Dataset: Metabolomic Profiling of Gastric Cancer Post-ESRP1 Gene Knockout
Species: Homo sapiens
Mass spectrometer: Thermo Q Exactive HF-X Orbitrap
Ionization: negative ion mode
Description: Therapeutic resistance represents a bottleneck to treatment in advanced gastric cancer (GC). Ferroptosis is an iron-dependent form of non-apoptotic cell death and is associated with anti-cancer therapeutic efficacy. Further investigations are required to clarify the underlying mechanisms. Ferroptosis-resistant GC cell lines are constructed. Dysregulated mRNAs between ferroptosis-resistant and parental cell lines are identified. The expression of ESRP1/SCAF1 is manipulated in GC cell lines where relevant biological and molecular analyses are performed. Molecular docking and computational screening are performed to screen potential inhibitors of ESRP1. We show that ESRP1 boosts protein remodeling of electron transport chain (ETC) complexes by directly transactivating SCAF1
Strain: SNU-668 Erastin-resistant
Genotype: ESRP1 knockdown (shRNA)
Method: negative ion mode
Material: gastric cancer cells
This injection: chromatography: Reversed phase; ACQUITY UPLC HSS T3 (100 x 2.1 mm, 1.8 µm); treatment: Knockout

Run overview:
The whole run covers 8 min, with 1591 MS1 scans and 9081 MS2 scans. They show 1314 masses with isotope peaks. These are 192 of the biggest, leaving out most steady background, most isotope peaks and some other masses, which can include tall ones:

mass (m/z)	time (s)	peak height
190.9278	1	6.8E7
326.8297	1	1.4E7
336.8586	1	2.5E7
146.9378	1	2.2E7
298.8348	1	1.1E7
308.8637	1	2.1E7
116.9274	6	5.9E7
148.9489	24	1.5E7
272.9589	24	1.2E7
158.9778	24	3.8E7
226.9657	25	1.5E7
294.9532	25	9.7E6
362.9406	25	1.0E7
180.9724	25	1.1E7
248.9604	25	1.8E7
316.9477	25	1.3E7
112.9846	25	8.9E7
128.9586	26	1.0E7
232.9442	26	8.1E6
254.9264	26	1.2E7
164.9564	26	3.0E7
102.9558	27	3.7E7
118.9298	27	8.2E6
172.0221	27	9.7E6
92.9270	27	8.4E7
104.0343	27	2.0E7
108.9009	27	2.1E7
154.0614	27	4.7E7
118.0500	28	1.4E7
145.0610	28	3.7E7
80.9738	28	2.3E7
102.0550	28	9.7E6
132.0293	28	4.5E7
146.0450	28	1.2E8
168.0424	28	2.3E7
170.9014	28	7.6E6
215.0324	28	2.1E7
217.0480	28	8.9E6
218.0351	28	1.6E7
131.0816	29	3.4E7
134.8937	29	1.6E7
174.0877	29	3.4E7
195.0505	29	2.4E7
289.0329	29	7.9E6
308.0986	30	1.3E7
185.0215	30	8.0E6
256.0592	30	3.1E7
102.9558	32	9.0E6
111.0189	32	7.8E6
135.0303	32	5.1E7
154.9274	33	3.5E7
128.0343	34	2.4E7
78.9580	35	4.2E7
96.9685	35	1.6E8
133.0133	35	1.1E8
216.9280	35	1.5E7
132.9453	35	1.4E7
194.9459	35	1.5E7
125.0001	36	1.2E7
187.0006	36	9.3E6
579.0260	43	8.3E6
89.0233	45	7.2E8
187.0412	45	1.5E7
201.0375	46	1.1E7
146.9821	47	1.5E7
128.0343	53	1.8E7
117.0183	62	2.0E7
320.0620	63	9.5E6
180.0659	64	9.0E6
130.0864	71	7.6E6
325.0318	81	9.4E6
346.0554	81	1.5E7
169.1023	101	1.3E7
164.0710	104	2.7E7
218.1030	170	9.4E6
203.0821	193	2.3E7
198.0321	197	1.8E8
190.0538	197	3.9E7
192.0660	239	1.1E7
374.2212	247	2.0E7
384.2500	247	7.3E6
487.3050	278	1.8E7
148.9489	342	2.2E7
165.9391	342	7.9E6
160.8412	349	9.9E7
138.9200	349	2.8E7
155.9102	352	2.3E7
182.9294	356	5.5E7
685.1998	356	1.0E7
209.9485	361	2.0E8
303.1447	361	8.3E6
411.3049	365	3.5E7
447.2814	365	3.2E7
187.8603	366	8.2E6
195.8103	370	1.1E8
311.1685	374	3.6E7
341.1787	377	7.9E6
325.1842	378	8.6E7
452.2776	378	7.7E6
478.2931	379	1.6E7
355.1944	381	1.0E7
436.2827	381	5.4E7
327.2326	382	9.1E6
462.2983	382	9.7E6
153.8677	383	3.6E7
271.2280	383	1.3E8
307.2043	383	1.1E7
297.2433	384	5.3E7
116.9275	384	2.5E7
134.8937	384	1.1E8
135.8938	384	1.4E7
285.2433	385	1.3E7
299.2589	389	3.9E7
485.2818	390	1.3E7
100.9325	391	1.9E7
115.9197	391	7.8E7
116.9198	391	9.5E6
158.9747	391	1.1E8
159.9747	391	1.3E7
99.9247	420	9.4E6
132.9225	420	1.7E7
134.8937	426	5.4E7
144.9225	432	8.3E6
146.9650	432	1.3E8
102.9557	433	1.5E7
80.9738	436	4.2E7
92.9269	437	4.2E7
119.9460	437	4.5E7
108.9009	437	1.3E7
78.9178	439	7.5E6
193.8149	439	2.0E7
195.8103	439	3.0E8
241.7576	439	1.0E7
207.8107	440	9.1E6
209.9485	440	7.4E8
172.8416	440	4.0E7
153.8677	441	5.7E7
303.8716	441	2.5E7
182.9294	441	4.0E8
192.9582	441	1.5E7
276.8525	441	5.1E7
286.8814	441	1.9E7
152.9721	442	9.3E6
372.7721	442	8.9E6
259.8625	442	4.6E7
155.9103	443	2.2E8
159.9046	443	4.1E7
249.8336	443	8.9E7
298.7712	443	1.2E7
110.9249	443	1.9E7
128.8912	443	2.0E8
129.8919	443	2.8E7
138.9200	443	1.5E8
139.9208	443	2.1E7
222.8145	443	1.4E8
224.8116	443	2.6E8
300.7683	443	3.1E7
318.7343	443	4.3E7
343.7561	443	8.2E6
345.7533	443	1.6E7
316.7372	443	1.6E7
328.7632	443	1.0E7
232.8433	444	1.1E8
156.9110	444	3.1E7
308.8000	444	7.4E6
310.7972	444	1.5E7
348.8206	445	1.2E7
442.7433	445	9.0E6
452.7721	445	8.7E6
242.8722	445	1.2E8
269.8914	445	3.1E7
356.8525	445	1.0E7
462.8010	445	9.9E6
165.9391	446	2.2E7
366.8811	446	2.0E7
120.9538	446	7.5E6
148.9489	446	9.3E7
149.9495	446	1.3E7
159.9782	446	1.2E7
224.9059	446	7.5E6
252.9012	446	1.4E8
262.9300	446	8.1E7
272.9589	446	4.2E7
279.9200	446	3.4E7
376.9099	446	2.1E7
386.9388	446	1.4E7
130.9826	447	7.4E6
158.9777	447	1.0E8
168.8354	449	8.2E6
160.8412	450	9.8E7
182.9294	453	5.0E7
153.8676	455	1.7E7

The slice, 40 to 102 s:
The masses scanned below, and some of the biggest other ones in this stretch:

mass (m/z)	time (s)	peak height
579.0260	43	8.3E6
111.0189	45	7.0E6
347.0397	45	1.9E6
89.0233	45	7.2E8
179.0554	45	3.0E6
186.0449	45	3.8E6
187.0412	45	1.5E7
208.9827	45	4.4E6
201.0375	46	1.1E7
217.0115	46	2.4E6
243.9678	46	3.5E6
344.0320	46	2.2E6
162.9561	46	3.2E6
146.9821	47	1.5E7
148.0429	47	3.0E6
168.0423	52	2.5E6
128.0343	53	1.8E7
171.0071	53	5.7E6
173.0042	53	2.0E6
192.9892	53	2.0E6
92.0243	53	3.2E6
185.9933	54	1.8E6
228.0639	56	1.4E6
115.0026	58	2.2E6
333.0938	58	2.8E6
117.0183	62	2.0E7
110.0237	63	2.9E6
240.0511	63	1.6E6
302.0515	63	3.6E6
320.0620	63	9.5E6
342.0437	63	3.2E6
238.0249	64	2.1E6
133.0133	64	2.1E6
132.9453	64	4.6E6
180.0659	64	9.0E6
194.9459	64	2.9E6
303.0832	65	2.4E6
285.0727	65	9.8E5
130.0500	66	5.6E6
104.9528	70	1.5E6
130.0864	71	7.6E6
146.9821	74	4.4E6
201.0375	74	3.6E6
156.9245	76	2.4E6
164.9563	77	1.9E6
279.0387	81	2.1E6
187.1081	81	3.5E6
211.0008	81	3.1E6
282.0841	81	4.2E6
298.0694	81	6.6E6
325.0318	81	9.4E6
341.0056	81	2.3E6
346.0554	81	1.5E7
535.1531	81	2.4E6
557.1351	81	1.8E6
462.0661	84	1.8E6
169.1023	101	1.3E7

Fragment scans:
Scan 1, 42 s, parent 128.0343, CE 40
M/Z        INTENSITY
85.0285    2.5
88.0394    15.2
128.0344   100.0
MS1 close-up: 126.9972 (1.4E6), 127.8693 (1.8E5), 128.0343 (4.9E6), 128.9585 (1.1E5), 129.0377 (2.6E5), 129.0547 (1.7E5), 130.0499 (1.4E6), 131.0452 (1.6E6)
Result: The ion is C5H6NO3-. (p = 0.91).
Assigned peaks:
- 85.0285 C4H5O2- (HNCO lost)
- 128.0344 C5H6NO3- (precursor)

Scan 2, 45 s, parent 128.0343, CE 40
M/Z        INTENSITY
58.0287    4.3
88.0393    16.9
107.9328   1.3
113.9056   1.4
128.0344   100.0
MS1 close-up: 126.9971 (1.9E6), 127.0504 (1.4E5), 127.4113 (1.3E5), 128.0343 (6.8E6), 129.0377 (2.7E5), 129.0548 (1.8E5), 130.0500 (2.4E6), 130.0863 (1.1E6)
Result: The ion is C5H6NO3-. (p = 0.92).
Assigned peaks:
- 58.0287 C2H4NO- (C3H2O2 lost)
- 128.0344 C5H6NO3- (precursor)

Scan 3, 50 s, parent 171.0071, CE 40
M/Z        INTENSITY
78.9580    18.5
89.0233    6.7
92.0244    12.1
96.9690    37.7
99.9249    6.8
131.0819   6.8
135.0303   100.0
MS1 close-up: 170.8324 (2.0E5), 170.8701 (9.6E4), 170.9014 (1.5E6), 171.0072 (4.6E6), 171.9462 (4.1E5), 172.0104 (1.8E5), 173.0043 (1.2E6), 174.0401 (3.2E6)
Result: Ion formula probably C5H4ClN4O-. (p = 0.85). Likely class: Imidazopyrimidines. This ion alone may not settle the call.
Assigned peaks:
- 92.0244 C4H2N3- (CH2ClNO lost)
- 135.0303 C5H3N4O- (HCl lost)

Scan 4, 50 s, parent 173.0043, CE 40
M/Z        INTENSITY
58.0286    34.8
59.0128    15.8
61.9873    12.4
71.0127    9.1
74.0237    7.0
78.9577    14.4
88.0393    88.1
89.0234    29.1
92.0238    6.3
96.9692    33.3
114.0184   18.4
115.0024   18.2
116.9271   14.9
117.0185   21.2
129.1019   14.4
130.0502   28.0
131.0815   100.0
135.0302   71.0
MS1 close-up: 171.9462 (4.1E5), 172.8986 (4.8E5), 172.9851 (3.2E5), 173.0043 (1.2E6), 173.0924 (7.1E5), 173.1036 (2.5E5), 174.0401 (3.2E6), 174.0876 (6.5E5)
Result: No confident match or formula. The spectrum may be mixed.

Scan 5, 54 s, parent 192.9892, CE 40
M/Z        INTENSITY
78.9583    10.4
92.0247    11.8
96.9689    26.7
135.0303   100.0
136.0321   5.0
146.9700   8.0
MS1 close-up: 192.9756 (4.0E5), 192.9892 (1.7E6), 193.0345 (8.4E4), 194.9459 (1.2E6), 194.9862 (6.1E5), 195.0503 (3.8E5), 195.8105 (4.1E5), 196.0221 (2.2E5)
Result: No annotation.

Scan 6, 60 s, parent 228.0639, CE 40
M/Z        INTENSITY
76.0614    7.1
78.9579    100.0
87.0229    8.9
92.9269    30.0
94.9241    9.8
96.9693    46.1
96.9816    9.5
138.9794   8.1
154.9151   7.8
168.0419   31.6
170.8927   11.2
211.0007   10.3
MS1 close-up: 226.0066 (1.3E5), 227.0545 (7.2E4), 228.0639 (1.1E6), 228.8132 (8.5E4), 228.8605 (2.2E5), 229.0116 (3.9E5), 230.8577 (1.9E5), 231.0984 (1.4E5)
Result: The ion is C6H15NO6P-. (p = 1.00). Likely class: Organic phosphoric acids and derivatives.
Assigned peaks:
- 78.9579 O3P-
- 96.9693 H2O4P-
- 138.9794 C2H4O5P- (C4H11NO lost)
- 168.0419 C4H11NO4P- (C2H4O2 lost)

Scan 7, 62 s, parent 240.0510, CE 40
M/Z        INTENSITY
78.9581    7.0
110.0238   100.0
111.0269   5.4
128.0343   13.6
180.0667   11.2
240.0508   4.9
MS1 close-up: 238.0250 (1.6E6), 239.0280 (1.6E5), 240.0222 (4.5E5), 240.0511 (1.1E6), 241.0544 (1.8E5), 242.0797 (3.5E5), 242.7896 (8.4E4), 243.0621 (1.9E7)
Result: C10H10NO6-; most likely C10H11NO6 as [M-H]-. No structure assigned. (p = 0.82).
Assigned peaks:
- 110.0238 C5H4NO2-
- 128.0343 C5H6NO3-
- 240.0508 C10H10NO6- (precursor)

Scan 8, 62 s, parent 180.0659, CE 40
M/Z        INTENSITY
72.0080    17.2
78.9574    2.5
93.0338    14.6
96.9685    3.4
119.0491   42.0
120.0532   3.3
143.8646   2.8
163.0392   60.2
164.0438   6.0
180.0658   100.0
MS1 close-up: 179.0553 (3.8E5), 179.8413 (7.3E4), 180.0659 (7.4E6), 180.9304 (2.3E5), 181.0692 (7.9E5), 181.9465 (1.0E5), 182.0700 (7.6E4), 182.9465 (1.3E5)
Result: C9H11NO3, seen as [M-H]-. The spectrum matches Tyrosine, NC(Cc1ccc(O)cc1)C(=O)O (MSI level 2). Compound class: Organic acids and derivatives / Carboxylic acids and derivatives.
Assigned peaks:
- 72.0080 C2H2NO2-
- 93.0338 C6H5O- from *c1ccc(O)cc1
- 119.0491 C8H7O- (CH3NO2 lost)
- 163.0392 C9H7O3- (NH3 lost)
- 180.0658 C9H10NO3- (precursor)

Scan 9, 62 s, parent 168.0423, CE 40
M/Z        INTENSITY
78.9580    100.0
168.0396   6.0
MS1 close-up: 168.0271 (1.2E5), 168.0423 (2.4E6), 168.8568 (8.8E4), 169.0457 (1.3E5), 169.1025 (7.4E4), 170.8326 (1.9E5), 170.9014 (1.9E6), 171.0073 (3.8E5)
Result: Tentatively Demanyl phosphate, CN(C)CCOP(=O)(O)O (C4H12NO4P, [M-H]-). (p = 0.61). Likely class: Organic phosphoric acids and derivatives. This scan alone may not settle the call.
Candidates for C4H12NO4P [M-H]-, with the chance of each:
- Demanyl phosphate, CN(C)CCOP(=O)(O)O (0.61)
- none of these (0.39)
Assigned peaks:
- 78.9580 O3P- (C4H11NO lost)

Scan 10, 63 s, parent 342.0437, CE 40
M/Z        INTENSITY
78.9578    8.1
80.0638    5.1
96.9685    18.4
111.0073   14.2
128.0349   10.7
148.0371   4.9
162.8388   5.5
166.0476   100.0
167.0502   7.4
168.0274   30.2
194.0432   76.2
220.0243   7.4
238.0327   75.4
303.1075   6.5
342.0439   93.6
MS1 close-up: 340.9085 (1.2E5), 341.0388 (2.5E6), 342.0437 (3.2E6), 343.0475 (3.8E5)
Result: C11H13NNaO10-; most likely C11H15NO10 as [M+Na-2H]-. No structure assigned. This ion alone may not settle the call. (p = 0.93).
Assigned peaks:
- 111.0073 C5H3O3-
- 128.0349 C5H6NO3-
- 148.0371 C6H7NNaO2-
- 166.0476 C6H9NNaO3-
- 168.0274 C5H7NNaO4-
- 194.0432 C7H9NNaO4-
- 220.0243 C10H6NO5-
- 238.0327 C8H9NNaO6-
- 342.0439 C11H13NNaO10- (precursor)

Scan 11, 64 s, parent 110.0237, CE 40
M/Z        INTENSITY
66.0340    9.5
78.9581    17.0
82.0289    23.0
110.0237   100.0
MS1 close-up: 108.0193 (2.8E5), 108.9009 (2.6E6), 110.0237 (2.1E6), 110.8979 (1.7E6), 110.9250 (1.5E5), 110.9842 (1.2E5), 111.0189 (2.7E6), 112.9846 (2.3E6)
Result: Appears at about the same time as scan 7, whose fragments include this mass, so it may be a piece broken off in the ion source. From this scan alone: C5H4NO2-; most likely C5H5NO2 as [M-H]-. No structure assigned. (p = 0.89).
Candidates for C5H5NO2 [M-H]-, with the chance of each:
- 2,3-Dihydroxypyridine, Oc1cccnc1O (0.26)
- 2,5-Dihydroxypyridine, Oc1ccc(O)nc1 (0.12)
- 3,4-dihydroxypyridine, Oc1ccncc1O (0.07)
- none of these (0.55)
Assigned peaks:
- 66.0340 C4H4N- (CO2 lost)
- 82.0289 C4H4NO- (CO lost)
- 110.0237 C5H4NO2- (precursor)

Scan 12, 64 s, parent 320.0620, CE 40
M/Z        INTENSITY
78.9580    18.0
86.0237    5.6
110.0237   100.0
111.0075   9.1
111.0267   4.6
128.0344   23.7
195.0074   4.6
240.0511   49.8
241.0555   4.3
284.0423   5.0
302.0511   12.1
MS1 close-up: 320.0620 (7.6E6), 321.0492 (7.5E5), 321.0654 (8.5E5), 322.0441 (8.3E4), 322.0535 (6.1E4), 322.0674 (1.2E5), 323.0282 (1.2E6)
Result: Elutes with scan 10, and the two masses fit one molecule, C11H15NO10, as [M+Na-2H]- there and [M-H]- here. That would make the ion C11H14NO10-.
Candidates for C11H15NO10 [M-H]-, with the chance of each:
- O=C(O)CCC(NC(=O)CC(O)(CC(=O)O)C(=O)O)C(=O)O (0.47)
- O=C(O)CCC(NC(=O)C(O)(CC(=O)O)CC(=O)O)C(=O)O (0.30)
- none of these (0.23)
Assigned peaks:
- 86.0237 C3H4NO2-
- 110.0237 C5H4NO2-
- 111.0075 C5H3O3-
- 128.0344 C5H6NO3-

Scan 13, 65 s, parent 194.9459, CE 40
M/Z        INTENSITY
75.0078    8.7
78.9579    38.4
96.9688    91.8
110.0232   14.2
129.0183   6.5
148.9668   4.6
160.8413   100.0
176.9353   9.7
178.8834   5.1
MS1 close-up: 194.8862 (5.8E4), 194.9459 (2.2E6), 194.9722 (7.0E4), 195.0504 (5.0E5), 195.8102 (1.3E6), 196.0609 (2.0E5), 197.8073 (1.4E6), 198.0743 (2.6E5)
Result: Likely inorganic or metal-containing ion. (p = 0.80)

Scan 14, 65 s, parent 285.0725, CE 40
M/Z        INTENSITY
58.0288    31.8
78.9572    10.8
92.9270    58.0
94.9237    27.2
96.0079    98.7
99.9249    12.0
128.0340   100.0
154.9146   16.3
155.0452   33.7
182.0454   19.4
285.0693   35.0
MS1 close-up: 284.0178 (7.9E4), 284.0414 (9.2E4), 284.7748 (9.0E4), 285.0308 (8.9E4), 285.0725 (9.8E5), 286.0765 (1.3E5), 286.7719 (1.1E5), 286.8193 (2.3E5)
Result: C11H13N2O7-; most likely C11H14N2O7 as [M-H]-. No structure assigned. (p = 0.99). Likely class: Carboxylic acids and derivatives.
Candidates for C11H14N2O7 [M-H]-, with the chance of each:
- CC(=O)NC1CC(=O)N(C(CCC(=O)O)C(=O)O)C1=O (in silico) (0.10)
- none of these (0.90)
Assigned peaks:
- 58.0288 C2H4NO-
- 96.0079 C4H2NO2-
- 128.0340 C5H6NO3-
- 155.0452 C6H7N2O3-
- 182.0454 C8H8NO4-
- 285.0693 C11H13N2O7- (precursor)

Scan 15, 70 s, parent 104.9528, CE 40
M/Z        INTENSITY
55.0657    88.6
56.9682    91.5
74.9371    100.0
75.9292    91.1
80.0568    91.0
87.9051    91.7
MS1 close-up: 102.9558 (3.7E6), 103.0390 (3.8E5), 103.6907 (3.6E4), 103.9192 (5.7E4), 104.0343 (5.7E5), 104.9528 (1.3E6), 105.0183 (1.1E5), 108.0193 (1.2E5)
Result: Likely inorganic or metal-containing ion. (p = 0.65)

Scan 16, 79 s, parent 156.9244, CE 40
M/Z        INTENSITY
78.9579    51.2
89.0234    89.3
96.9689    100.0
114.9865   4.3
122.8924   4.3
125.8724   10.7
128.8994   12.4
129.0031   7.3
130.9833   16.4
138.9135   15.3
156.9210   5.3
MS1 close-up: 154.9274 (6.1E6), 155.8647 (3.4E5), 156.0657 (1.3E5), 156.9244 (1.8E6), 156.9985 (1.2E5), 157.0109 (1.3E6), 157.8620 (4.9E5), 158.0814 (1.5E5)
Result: Likely inorganic or metal-containing ion. (p = 0.80) The spectrum may be mixed.

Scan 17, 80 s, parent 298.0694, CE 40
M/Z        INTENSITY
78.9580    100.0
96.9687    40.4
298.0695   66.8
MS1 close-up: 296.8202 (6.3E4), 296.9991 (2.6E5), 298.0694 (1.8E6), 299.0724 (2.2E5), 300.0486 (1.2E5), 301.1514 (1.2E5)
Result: Tentatively O=C(O)C1CCCN1CC(O)C(O)COP(=O)(O)O (C9H18NO8P, [M-H]-). (p = 0.60). Likely class: Carboxylic acids and derivatives.
Candidates for C9H18NO8P [M-H]-, with the chance of each:
- O=C(O)C1CCCN1CC(O)C(O)COP(=O)(O)O (0.60)
- Phosphopantothenic acid, CC(C)(COP(=O)(O)O)C(O)C(=O)NCCC(=O)O (0.03)
- none of these (0.37)
Assigned peaks:
- 78.9580 O3P-
- 96.9687 H2O4P-
- 298.0695 C9H17NO8P- (precursor)

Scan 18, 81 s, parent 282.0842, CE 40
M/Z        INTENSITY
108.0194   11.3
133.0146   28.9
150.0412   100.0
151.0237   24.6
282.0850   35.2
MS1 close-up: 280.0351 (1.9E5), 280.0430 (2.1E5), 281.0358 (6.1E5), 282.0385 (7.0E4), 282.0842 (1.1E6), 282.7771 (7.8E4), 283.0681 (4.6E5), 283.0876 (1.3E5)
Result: C10H13N5O5, seen as [M-H]-. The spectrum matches Guanosine, N=c1nc(O)c2ncn(C3OC(CO)C(O)C3O)c2[nH]1 (MSI level 2). Regioisomers cannot be ruled out by MS2.
Assigned peaks:
- 108.0194 C4H2N3O-
- 150.0412 C5H4N5O- from *n1cnc2c(O)nc(=N)[nH]c21
- 282.0850 C10H12N5O5- (precursor)

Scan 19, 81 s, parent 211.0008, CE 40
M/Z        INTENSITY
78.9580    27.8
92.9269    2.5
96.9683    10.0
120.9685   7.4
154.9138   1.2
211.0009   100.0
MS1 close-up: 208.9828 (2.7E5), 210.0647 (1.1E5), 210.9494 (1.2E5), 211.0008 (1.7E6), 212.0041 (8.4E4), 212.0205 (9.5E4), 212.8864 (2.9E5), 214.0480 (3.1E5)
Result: C5H8O7P-; most likely C5H9O7P as [M-H]-. No structure assigned. (p = 0.99).
Candidates for C5H9O7P [M-H]-, with the chance of each:
- O=P1(O)OC2OCC(O)C(O)C2O1 (0.23)
- O=P1(O)OC2OC(CO)C(O)C2O1 (0.16)
- none of these (0.61)
Assigned peaks:
- 78.9580 O3P-
- 96.9683 H2O4P-
- 120.9685 C2H2O4P- (C3H6O3 lost)
- 211.0009 C5H8O7P- (precursor)

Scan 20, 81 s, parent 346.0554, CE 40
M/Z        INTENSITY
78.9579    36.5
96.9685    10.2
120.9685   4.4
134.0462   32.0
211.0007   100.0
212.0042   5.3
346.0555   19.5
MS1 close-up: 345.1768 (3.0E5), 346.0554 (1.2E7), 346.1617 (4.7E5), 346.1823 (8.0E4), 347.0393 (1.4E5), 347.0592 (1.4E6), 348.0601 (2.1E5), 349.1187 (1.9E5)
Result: [M-H]- of 3'-AMP (C10H14N5O7P); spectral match. Nc1ncnc2c1ncn2C1OC(CO)C(OP(=O)(O)O)C1O. Belongs to Nucleosides, nucleotides, and analogues > Ribonucleoside 3'-phosphates.
Assigned peaks:
- 78.9579 O3P- metaphosphate
- 96.9685 H2O4P- dihydrogen phosphate
- 120.9685 C2H2O4P-
- 134.0462 C5H4N5- deprotonated adenine
- 346.0555 C10H13N5O7P- (precursor)

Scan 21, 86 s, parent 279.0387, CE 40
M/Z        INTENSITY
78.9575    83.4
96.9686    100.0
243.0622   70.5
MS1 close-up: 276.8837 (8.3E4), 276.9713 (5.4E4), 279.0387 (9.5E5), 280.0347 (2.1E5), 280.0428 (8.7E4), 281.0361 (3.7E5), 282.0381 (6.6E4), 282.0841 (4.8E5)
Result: Likely inorganic or metal-containing ion. (p = 0.80)

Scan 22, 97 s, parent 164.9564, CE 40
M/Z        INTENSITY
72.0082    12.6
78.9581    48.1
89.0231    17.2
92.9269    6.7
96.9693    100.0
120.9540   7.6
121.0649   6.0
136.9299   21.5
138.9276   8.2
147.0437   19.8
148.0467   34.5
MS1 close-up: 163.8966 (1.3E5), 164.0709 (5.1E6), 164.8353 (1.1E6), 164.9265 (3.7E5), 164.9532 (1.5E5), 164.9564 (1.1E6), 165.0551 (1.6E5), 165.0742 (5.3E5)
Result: Unknown. The spectrum may be mixed.

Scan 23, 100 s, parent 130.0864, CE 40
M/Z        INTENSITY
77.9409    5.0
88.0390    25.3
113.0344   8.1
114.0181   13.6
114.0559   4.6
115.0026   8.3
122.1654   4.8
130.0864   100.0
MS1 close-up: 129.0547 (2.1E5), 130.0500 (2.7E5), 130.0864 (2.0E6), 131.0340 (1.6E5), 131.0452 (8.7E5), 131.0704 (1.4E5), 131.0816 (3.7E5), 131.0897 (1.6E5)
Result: Neutral losses: C3H6 to 88.0390.

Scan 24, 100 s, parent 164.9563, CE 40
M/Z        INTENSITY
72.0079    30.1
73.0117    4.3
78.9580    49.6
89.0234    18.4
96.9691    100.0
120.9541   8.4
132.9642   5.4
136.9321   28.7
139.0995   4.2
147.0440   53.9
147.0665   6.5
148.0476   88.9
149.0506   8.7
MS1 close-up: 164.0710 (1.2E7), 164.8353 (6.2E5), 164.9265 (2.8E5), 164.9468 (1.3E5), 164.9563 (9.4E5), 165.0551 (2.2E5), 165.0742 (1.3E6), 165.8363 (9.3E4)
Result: Not annotated. The spectrum may be mixed.

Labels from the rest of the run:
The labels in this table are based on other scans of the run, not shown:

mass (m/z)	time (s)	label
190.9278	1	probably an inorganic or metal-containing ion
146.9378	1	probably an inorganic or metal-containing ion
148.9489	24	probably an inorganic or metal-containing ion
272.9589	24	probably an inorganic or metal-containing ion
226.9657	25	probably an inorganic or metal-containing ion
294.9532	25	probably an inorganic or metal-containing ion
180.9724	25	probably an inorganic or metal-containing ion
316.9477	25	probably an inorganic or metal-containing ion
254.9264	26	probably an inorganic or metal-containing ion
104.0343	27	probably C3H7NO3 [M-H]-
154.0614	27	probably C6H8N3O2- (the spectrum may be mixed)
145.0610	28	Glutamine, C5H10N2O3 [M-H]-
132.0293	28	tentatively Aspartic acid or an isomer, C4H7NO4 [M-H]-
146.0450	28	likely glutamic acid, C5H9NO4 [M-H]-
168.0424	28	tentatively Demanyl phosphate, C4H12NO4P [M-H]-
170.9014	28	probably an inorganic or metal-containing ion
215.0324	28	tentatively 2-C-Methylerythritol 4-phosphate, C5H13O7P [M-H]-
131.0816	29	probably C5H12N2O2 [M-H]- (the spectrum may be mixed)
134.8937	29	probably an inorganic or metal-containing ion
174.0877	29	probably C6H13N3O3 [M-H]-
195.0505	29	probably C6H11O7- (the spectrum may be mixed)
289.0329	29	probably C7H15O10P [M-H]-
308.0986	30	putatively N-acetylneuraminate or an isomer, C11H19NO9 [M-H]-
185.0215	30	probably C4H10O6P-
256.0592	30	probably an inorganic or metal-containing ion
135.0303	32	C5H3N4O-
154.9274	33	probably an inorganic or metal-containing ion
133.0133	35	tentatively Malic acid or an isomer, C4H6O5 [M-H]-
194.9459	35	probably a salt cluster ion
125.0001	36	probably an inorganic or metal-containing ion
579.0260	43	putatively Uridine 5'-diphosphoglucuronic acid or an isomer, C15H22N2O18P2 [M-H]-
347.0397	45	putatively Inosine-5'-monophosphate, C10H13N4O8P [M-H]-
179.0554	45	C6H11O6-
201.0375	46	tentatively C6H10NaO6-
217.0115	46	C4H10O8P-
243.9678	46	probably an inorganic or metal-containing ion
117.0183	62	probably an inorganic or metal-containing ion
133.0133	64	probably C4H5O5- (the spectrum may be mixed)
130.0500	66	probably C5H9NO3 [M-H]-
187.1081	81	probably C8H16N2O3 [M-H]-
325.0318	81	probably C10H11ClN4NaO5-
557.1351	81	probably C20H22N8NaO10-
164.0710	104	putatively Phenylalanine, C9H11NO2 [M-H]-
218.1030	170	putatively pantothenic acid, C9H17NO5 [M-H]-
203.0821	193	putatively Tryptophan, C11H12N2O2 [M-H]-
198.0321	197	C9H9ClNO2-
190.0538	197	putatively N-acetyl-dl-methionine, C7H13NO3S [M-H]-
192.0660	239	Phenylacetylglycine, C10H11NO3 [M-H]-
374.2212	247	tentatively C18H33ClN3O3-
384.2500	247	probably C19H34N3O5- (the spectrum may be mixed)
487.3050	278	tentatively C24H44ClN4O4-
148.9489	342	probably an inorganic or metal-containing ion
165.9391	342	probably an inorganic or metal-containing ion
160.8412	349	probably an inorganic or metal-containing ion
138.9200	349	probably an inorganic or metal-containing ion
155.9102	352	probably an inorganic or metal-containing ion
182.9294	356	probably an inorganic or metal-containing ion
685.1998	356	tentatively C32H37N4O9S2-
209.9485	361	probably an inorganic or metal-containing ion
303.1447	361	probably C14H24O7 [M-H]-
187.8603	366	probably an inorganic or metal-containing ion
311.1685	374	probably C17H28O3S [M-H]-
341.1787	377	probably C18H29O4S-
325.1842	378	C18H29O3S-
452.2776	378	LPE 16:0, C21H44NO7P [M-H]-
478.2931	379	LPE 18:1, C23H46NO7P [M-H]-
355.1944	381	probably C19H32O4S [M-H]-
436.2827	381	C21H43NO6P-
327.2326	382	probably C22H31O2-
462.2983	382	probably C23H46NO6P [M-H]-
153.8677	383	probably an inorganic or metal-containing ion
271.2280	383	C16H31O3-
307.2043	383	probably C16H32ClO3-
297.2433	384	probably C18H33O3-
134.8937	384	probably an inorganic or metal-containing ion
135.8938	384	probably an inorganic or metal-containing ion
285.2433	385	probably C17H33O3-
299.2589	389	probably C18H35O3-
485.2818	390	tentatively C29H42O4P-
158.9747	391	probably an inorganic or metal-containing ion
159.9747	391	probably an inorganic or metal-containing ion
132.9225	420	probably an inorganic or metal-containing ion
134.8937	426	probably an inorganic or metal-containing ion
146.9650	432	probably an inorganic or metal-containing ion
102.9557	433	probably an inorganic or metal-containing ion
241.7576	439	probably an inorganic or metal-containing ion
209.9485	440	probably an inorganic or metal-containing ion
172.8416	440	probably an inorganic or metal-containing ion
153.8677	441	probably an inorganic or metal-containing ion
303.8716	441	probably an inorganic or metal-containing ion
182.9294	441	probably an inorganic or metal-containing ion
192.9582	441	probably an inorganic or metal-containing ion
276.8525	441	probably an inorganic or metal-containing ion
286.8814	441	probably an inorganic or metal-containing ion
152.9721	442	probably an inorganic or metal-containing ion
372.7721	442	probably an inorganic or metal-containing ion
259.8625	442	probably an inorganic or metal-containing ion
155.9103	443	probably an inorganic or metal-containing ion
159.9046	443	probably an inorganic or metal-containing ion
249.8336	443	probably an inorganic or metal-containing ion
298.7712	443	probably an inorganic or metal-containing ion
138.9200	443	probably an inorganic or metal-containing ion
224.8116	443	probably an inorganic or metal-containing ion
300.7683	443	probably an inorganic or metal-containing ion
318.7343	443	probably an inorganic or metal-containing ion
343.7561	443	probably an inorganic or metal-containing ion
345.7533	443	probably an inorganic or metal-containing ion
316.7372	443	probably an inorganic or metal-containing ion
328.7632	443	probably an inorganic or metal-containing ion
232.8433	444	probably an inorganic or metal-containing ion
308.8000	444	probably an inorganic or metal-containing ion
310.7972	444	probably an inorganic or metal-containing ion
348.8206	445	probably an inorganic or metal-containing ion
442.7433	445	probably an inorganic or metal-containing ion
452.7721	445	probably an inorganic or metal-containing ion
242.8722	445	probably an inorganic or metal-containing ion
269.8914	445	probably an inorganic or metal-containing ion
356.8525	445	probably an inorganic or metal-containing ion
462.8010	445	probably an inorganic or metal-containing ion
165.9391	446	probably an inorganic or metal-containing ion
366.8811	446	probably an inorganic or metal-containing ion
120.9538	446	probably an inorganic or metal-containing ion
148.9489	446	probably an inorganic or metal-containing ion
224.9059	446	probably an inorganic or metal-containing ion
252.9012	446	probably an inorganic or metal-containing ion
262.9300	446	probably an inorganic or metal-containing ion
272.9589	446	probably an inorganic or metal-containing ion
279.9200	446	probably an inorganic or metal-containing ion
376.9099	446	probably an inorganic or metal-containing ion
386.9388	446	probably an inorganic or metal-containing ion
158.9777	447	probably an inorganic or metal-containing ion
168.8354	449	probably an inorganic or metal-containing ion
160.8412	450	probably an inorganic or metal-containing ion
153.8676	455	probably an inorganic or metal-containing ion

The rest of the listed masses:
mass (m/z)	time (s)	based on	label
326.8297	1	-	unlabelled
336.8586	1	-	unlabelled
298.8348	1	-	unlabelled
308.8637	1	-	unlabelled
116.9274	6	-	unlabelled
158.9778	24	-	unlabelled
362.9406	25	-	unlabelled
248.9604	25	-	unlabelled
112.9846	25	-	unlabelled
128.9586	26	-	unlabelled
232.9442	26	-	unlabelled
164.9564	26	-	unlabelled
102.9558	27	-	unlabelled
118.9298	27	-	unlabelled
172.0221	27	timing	probably [M-H+HCOONa]- of the molecule that gives 104.0343 (C3H7NO3)
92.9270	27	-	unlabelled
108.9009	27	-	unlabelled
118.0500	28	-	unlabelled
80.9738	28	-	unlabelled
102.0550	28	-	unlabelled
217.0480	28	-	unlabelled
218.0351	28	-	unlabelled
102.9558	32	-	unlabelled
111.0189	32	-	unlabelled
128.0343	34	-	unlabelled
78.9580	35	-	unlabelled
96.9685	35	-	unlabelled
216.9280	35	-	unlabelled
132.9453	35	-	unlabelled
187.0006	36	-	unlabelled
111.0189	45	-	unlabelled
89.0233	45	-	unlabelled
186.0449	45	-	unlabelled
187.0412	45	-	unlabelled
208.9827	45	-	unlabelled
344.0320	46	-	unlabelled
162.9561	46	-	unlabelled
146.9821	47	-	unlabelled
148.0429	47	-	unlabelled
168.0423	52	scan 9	tentatively Demanyl phosphate, C4H12NO4P [M-H]-
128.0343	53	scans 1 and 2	C5H6NO3-
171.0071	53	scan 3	tentatively C5H4ClN4O-
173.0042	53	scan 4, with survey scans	probably an isotope peak of 171.0071
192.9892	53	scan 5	unlabelled
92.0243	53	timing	probably an in-source fragment of the molecule that gives 171.0071 (tentatively C5H4ClN4O-)
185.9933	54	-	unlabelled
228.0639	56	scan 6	C6H15NO6P-
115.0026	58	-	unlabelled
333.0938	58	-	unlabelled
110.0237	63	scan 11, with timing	C5H4NO2-, probably an in-source fragment of the molecule that gives 320.0620 (C11H15NO10)
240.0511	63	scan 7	probably C10H11NO6 [M-H]-
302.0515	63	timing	probably [M-H-H2O]- of the molecule that gives 320.0620 (C11H15NO10)
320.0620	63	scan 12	probably C11H15NO10 [M-H]-
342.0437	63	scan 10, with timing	probably [M+Na-2H]- of the molecule that gives 320.0620 (C11H15NO10)
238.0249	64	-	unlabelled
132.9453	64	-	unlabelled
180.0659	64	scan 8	putatively Tyrosine, C9H11NO3 [M-H]-
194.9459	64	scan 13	probably an inorganic or metal-containing ion
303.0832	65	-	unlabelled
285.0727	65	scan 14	probably C11H14N2O7 [M-H]-
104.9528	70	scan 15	probably an inorganic or metal-containing ion
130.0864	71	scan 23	unlabelled
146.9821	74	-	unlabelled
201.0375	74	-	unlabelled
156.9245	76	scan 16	probably an inorganic or metal-containing ion
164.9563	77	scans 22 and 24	unlabelled
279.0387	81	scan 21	probably an inorganic or metal-containing ion
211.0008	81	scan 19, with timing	C5H8O7P-, probably an in-source fragment of the molecule that gives 346.0554 (putatively 3'-AMP)
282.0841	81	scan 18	putatively Guanosine, C10H13N5O5 [M-H]-
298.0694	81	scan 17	tentatively O=C(O)C1CCCN1CC(O)C(O)COP(=O)(O)O, C9H18NO8P [M-H]-
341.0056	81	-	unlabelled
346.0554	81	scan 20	putatively 3'-AMP, C10H14N5O7P [M-H]-
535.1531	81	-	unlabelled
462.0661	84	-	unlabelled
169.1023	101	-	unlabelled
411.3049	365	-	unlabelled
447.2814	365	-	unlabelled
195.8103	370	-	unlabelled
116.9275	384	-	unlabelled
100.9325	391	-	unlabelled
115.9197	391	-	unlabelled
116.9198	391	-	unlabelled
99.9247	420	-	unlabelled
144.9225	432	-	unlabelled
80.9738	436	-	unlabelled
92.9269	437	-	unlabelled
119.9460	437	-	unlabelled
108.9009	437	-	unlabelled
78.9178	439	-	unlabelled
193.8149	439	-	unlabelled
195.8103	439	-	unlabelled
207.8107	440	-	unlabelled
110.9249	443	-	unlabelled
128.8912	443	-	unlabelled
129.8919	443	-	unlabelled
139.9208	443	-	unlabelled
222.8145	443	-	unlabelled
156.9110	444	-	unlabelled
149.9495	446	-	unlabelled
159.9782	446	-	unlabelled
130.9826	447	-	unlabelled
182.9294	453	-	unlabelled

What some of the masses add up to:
- At 27 s, 2 masses probably come from one molecule, C3H7NO3: 104.0343 [M-H]- and 172.0221 [M-H+HCOONa]-.
- At 63 s, 4 masses probably come from one molecule, C11H15NO10: 320.0620 [M-H]-, 342.0437 [M+Na-2H]-, 302.0515 [M-H-H2O]- and 110.0237 fragment.
- At 81 s, 2 masses probably come from one molecule, putatively 3'-AMP (C10H14N5O7P): 346.0554 [M-H]- and 211.0008 fragment.